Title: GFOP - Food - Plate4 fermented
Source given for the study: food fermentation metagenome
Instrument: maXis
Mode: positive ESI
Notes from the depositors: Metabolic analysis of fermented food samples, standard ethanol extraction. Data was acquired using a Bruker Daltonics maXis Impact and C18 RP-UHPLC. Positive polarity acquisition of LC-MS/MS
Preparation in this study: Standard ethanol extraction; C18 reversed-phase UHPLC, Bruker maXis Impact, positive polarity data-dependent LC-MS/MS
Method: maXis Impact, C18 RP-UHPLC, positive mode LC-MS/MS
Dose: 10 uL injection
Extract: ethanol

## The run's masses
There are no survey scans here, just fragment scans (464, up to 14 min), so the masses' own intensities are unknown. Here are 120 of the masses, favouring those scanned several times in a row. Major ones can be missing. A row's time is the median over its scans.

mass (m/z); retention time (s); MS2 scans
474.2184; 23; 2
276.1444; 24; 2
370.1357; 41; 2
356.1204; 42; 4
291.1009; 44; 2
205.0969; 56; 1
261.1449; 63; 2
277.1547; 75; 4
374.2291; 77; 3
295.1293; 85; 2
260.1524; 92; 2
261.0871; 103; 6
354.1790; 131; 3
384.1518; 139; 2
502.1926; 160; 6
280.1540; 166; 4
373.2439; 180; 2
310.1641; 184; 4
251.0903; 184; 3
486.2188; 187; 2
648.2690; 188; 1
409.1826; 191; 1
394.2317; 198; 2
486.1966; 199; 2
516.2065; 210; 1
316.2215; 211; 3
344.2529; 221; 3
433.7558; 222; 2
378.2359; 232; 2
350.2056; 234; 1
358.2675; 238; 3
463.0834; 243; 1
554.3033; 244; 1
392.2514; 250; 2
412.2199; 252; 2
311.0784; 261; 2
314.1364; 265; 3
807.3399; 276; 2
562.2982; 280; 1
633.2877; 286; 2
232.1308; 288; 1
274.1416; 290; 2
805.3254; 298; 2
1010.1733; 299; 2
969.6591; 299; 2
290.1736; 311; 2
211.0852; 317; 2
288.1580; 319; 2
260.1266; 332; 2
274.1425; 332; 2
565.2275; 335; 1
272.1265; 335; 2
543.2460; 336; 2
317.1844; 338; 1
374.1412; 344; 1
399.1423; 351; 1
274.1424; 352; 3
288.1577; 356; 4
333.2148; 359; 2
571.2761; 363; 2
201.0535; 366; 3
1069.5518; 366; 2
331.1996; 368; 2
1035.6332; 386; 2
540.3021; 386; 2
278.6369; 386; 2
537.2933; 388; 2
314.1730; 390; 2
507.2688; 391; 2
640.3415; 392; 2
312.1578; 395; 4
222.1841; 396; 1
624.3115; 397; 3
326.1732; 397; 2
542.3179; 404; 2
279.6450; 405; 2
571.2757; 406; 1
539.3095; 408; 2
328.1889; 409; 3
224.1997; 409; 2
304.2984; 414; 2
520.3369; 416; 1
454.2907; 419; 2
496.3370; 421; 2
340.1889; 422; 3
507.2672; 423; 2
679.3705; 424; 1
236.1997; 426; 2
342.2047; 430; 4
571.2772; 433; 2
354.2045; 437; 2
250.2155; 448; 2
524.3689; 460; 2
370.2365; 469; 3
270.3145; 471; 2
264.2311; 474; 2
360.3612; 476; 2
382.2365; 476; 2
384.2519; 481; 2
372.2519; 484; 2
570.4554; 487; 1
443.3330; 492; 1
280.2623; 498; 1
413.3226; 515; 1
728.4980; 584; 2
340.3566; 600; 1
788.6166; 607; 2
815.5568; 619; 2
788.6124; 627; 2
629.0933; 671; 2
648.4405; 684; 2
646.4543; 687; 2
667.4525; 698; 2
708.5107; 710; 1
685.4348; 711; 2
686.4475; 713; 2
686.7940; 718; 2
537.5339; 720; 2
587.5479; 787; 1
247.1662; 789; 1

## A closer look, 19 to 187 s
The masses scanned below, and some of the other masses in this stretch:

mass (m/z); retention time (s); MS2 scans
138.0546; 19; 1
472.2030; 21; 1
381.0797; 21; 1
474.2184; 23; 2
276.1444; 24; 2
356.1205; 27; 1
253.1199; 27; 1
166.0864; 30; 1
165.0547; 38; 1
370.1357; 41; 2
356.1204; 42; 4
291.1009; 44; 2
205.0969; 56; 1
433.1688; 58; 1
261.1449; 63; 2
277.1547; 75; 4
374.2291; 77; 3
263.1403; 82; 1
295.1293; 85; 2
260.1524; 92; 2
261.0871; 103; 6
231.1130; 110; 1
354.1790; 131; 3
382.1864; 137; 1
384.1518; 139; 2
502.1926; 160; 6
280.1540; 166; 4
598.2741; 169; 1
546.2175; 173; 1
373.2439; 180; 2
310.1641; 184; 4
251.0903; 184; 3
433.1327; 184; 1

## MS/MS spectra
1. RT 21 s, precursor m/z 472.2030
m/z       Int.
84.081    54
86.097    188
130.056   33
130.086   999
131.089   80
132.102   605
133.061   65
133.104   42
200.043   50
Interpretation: Tentative composition C18H34NO13+.
Annotated peaks: 84.081 = C5H10N+ | 86.097 = C5H12N+ | 130.086 = C6H12NO2+ | 132.102 = C6H14NO2+

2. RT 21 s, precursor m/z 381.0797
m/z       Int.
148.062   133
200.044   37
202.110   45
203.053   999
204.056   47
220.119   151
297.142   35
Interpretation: Candidate ion formulas, none certain: C14H19N2NaO7P+ 0.10.

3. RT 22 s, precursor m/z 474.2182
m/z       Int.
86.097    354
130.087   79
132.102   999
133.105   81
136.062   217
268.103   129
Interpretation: Low-mass fragments fit 132.102 C6H14NO2+, 130.087 C6H12NO2+, 86.097 C5H12N+. Commonly read as 86.097 (leucine or isoleucine immonium), though other structures fit.

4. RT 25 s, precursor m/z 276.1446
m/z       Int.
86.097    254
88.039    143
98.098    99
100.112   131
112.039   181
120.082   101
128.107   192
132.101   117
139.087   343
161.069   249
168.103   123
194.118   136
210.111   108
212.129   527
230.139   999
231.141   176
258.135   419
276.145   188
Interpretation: Ion formula C12H22NO6+; adduct and structure open. Class: Carboxylic acids and derivatives.
Annotated peaks: 86.097 = C5H12N+ | 88.039 = C3H6NO2+ | 100.112 = C6H14N+ | 112.039 = C5H6NO2+ | 128.107 = C7H14NO+ | 132.101 = C6H14NO2+ | 194.118 = C11H16NO2+ | 210.111 = C11H16NO3+ | 230.139 = C11H20NO4+ | 276.145 = precursor
Chance of each structure for C12H23NO7 [M+H-H2O]+: CC(C)CC(NC(C=O)C(O)C(O)C(O)CO)C(=O)O 46% | CC(C)CC(NCC(=O)C(O)C(O)C(O)CO)C(=O)O 6% | other 48%

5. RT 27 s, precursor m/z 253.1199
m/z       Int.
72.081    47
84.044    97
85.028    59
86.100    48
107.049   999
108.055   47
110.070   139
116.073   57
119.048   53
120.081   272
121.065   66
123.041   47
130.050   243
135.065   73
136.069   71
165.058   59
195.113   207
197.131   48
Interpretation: Low-mass fragments fit 130.050 C5H8NO3+, 121.065 C8H9O+, 120.081 C8H10N+, 107.049 C7H7O+, 85.028 C4H5O2+, 84.044 C4H6NO+. Commonly read as 120.081 (phenylalanine immonium), though other structures fit.

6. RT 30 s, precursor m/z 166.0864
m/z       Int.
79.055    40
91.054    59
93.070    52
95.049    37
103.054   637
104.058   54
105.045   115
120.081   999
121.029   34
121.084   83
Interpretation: [M+H]+ of Phenylalanine (C9H11NO2); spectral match. NC(Cc1ccccc1)C(=O)O.
Annotated peaks: 79.055 = C6H7+ (*c1ccccc1) | 91.054 = C7H7+ benzyl/tropylium | 93.070 = C7H9+ (*Cc1ccccc1) | 95.049 = C6H7O+ | 103.054 = C8H7+ | 120.081 = C8H10N+ phenylalanine immonium

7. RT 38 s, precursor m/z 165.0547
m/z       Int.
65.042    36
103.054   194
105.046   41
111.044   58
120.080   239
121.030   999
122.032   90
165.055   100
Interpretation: Low-mass fragments fit 111.044 C6H7O2+, 103.054 C8H7+.

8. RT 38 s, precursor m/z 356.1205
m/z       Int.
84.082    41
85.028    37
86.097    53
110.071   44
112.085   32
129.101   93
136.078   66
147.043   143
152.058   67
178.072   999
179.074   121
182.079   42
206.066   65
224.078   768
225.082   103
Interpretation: Likely formula C13H17N5O7 ([M+H]+, ion C13H18N5O7+).
Annotated peaks: 110.071 = C5H8N3+ | 129.101 = C6H13N2O+ | 147.043 = C9H7O2+ | 178.072 = C7H8N5O+ | 182.079 = C9H12NO3+ | 224.078 = C8H10N5O3+
Chance of each structure for C13H17N5O7 [M+H]+: CC(Nc1nc(O)c2ncn(C3OC(CO)C(O)C3O)c2n1)C(=O)O 15% | other 85%

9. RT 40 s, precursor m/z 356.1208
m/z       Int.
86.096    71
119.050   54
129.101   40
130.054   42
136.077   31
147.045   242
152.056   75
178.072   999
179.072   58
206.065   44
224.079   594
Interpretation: Likely formula C13H17N5O7 ([M+H]+, ion C13H18N5O7+).
Annotated peaks: 86.096 = C5H12N+ | 119.050 = C8H7O+ | 129.101 = C6H13N2O+ | 147.045 = C9H7O2+ | 152.056 = C5H6N5O+ | 178.072 = C7H8N5O+ | 206.065 = C7H12NO6+
Chance of each structure for C13H17N5O7 [M+H]+: CC(Nc1nc(O)c2ncn(C3OC(CO)C(O)C3O)c2n1)C(=O)O 15% | other 85%

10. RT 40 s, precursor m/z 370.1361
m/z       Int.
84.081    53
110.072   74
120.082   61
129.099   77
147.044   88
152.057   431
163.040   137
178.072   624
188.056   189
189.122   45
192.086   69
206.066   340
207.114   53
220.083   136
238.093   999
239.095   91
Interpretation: Likely formula C14H19N5O7 ([M+H]+, ion C14H20N5O7+).
Annotated peaks: 84.081 = C5H10N+ | 147.044 = C9H7O2+ | 152.057 = C5H6N5O+ | 178.072 = C7H8N5O+ | 188.056 = C8H6N5O+ | 189.122 = C8H17N2O3+ | 220.083 = C9H10N5O2+ | 238.093 = C9H12N5O3+
Chance of each structure for C14H19N5O7 [M+H]+: N2-(1-Methoxycarbonylethyl)guanosine, COC(=O)C(C)Nc1nc2c(ncn2C2OC(CO)C(O)C2O)c(=O)[nH]1 16% | other 84%

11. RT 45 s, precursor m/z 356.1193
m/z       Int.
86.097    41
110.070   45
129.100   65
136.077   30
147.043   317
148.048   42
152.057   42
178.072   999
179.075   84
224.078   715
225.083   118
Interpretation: Likely formula C13H17N5O7 ([M+H]+, ion C13H18N5O7+).
Annotated peaks: 86.097 = C5H12N+ | 110.070 = C5H8N3+ | 147.043 = C9H7O2+ | 152.057 = C5H6N5O+ | 178.072 = C7H8N5O+
Chance of each structure for C13H17N5O7 [M+H]+: CC(Nc1nc(O)c2ncn(C3OC(CO)C(O)C3O)c2n1)C(=O)O 15% | other 85%

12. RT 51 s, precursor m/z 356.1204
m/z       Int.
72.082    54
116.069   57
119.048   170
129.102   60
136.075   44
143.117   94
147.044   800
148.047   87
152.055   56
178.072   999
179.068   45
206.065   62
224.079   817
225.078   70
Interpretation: Likely formula C13H17N5O7 ([M+H]+, ion C13H18N5O7+).
Annotated peaks: 72.082 = C4H10N+ | 119.048 = C8H7O+ | 129.102 = C6H13N2O+ | 136.075 = C8H10NO+ | 143.117 = C7H15N2O+ | 147.044 = C9H7O2+ | 178.072 = C7H8N5O+ | 225.078 = C12H9N4O+
Chance of each structure for C13H17N5O7 [M+H]+: CC(Nc1nc(O)c2ncn(C3OC(CO)C(O)C3O)c2n1)C(=O)O 15% | other 85%

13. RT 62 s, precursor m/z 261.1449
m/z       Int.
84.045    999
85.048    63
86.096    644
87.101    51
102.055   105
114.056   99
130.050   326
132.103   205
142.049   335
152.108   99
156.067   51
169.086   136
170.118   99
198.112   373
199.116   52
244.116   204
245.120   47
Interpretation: C11H20N2O5, seen as [M+H]+. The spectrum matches gamma-Glutamylleucine, C(N)(CCC(O)=NC(CC(C)C)C(=O)O)C(=O)O (MSI level 2). Isomers are not excluded.
Annotated peaks: 84.045 = C4H6NO+ | 86.096 = C5H12N+ | 130.050 = C5H8NO3+ | 142.049 = C6H8NO3+ | 198.112 = C10H16NO3+ | 244.116 = C11H18NO5+

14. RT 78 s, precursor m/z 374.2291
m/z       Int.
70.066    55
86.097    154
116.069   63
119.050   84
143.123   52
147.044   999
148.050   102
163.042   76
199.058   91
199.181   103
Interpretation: Tentative composition C22H32NO4+. Class: Cinnamic acids and derivatives.
Annotated peaks: 70.066 = C4H8N+ | 86.097 = C5H12N+ | 116.069 = C5H10NO2+ | 119.050 = C8H7O+ | 147.044 = C9H7O2+

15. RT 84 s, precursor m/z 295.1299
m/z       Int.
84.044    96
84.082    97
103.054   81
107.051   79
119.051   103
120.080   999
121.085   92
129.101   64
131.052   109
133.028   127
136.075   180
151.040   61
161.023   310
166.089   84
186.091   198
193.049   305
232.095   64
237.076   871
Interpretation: [M+H]+ of C14H18N2O5; best candidate, uncertain: Glutamylphenylalanine, NC(CCC(=O)NC(Cc1ccccc1)C(=O)O)C(=O)O. Class: Carboxylic acids and derivatives.
Annotated peaks: 84.044 = C4H6NO+ | 103.054 = C8H7+ | 120.080 = C8H10N+ | 129.101 = C6H13N2O+ | 133.028 = C8H5O2+ | 136.075 = C8H10NO+ | 161.023 = C9H5O3+ | 186.091 = C12H12NO+ | 193.049 = C10H9O4+ | 232.095 = C13H14NO3+ | 237.076 = C12H13O5+
Chance of each structure for C14H18N2O5 [M+H]+: Glutamylphenylalanine, NC(CCC(=O)NC(Cc1ccccc1)C(=O)O)C(=O)O 69% | other 31%

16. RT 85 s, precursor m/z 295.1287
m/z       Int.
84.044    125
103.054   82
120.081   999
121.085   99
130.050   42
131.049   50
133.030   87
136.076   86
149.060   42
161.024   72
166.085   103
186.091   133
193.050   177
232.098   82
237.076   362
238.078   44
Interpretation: Formula C14H18N2O5, ion [M+H]+. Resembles Glutamylphenylalanine (C(=O)(CCC(N)C(=O)O)NC(Cc1ccccc1)C(=O)O) but not peak for peak; possibly an isomer. Class: Carboxylic acids and derivatives.
Annotated peaks: 84.044 = C4H6NO+ | 103.054 = C8H7+ | 120.081 = C8H10N+ | 130.050 = C5H8NO3+ | 131.049 = C9H7O+ | 149.060 = C9H9O2+ | 166.085 = C9H12NO2+ | 186.091 = C12H12NO+

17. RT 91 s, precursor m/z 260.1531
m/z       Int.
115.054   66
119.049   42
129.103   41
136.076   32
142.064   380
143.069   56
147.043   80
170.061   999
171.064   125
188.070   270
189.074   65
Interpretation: Not annotated.

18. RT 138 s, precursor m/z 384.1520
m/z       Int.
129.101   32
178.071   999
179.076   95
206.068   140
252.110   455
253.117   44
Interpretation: Neutral losses: C5H8O4 to 252.110. Candidate ion formulas, none certain: C18H21F3N3O3+ 0.21.

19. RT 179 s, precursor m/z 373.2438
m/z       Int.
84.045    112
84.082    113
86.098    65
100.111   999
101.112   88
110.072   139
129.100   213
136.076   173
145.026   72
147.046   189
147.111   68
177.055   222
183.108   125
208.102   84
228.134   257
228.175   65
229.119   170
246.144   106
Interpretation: Low-mass fragments fit 147.111 C6H15N2O2+, 136.076 C8H10NO+, 100.111 C6H14N+, 84.082 C5H10N+, 84.045 C4H6NO+. Commonly read as 136.076 (tyrosine immonium), though other structures fit.

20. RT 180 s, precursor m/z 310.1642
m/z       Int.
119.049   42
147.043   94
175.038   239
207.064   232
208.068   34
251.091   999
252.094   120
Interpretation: Level 2: Sinapine | C16H24NO5 | [M]+ | COc1cc(C=CC(=O)OCC[N+](C)(C)C)cc(OC)c1O.
Annotated peaks: 119.049 = C8H7O+ | 147.043 = C9H7O2+ coumaroyl acylium | 207.064 = C11H11O4+ (*C(=O)C=Cc1cc(OC)c(O)c(OC)c1) | 251.091 = C13H15O5+ (*CCOC(=O)C=Cc1cc(OC)c(O)c(OC)c1)

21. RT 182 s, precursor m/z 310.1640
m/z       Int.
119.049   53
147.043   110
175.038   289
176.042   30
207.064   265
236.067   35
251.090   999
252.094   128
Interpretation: Level 2: Sinapine | C16H24NO5 | [M]+ | COc1cc(C=CC(=O)OCC[N+](C)(C)C)cc(OC)c1O. Class: Phenylpropanoids and polyketides / Cinnamic acids and derivatives.
Annotated peaks: 119.049 = C8H7O+ | 147.043 = C9H7O2+ coumaroyl acylium | 207.064 = C11H11O4+ (*C(=O)C=Cc1cc(OC)c(O)c(OC)c1) | 251.090 = C13H15O5+ (*CCOC(=O)C=Cc1cc(OC)c(O)c(OC)c1)

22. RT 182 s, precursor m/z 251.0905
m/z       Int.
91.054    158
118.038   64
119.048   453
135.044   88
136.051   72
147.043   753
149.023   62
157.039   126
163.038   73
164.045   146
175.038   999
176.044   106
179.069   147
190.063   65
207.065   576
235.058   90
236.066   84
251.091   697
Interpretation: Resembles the [M+H]+ spectrum of Sinapic acid (COc1cc(C=CC(=O)O)cc(OC)c1O, m/z 225.0757); the precursor differs by +C2H2. So [M+H]+ of C13H14O5. Reads as C2H2 more (two carbons and a double bond). Treat the relationship as a lead only.
Annotated peaks: 119.048 = C8H7O+ | 135.044 = C8H7O2+ | 147.043 = C9H7O2+ | 149.023 = C8H5O3+ | 175.038 = C10H7O3+ | 179.069 = C10H11O3+ | 207.065 = C11H11O4+ | 251.091 = precursor

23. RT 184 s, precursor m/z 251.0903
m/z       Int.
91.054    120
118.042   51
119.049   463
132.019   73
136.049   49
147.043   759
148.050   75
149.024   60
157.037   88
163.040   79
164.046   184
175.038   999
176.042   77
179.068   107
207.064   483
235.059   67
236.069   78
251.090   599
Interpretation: Level 3: related to the [M+H]+ ion of Sinapic acid, COc1cc(C=CC(=O)O)cc(OC)c1O, with +C2H2 (+26.0157 Da). Likely C13H14O5, observed as [M+H]+. Likely change: C2H2 more (two carbons and a double bond). The formula is firmer than the structure.
Annotated peaks: 119.049 = C8H7O+ | 147.043 = C9H7O2+ | 149.024 = C8H5O3+ | 175.038 = C10H7O3+ | 179.068 = C10H11O3+ | 207.064 = C11H11O4+ | 251.090 = precursor

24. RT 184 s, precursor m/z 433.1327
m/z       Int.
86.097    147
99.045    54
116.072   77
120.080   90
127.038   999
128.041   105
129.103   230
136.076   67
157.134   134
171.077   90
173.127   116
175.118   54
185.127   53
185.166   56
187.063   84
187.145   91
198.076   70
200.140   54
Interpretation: Low-mass fragments fit 157.134 C8H17N2O+, 136.076 C8H10NO+, 129.103 C6H13N2O+, 120.080 C8H10N+, 86.097 C5H12N+.

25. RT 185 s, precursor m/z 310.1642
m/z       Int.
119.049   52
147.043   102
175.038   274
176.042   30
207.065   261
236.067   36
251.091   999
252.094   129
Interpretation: [M]+, C16H24NO5, COc1cc(C=CC(=O)OCC[N+](C)(C)C)cc(OC)c1O, Sinapine [level 2]. Class: Cinnamic acids and derivatives.
Annotated peaks: 119.049 = C8H7O+ | 147.043 = C9H7O2+ coumaroyl acylium | 207.065 = C11H11O4+ (*C(=O)C=Cc1cc(OC)c(O)c(OC)c1) | 251.091 = C13H15O5+ (*CCOC(=O)C=Cc1cc(OC)c(O)c(OC)c1)

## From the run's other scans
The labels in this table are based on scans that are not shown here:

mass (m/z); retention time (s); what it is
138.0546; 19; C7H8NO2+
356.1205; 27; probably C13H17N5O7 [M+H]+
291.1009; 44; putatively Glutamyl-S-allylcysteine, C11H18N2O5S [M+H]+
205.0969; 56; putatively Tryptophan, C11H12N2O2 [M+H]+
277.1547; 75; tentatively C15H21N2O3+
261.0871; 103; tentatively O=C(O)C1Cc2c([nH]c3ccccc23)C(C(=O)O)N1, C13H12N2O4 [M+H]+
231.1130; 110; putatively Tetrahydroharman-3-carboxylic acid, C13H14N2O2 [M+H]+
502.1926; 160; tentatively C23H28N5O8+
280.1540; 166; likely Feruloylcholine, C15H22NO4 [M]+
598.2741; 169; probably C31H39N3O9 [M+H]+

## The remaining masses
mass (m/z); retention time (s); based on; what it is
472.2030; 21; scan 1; tentatively C18H34NO13+
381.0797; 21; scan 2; unassigned
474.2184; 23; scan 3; unassigned
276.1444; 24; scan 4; C12H22NO6+
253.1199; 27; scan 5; unassigned
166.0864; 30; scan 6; putatively Phenylalanine, C9H11NO2 [M+H]+
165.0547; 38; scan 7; unassigned
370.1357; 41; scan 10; probably C14H19N5O7 [M+H]+
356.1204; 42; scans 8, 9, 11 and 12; probably C13H17N5O7 [M+H]+
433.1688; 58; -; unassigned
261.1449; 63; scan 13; putatively gamma-Glutamylleucine or an isomer, C11H20N2O5 [M+H]+
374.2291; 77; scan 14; tentatively C22H32NO4+
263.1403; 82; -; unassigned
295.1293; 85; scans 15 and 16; tentatively Glutamylphenylalanine, C14H18N2O5 [M+H]+
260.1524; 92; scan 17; unassigned
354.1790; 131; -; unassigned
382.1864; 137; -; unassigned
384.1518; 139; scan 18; unassigned
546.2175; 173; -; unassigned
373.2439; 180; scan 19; unassigned
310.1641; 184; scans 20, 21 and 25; putatively Sinapine, C16H24NO5 [M]+
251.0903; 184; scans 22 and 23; probably C13H14O5 [M+H]+
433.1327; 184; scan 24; unassigned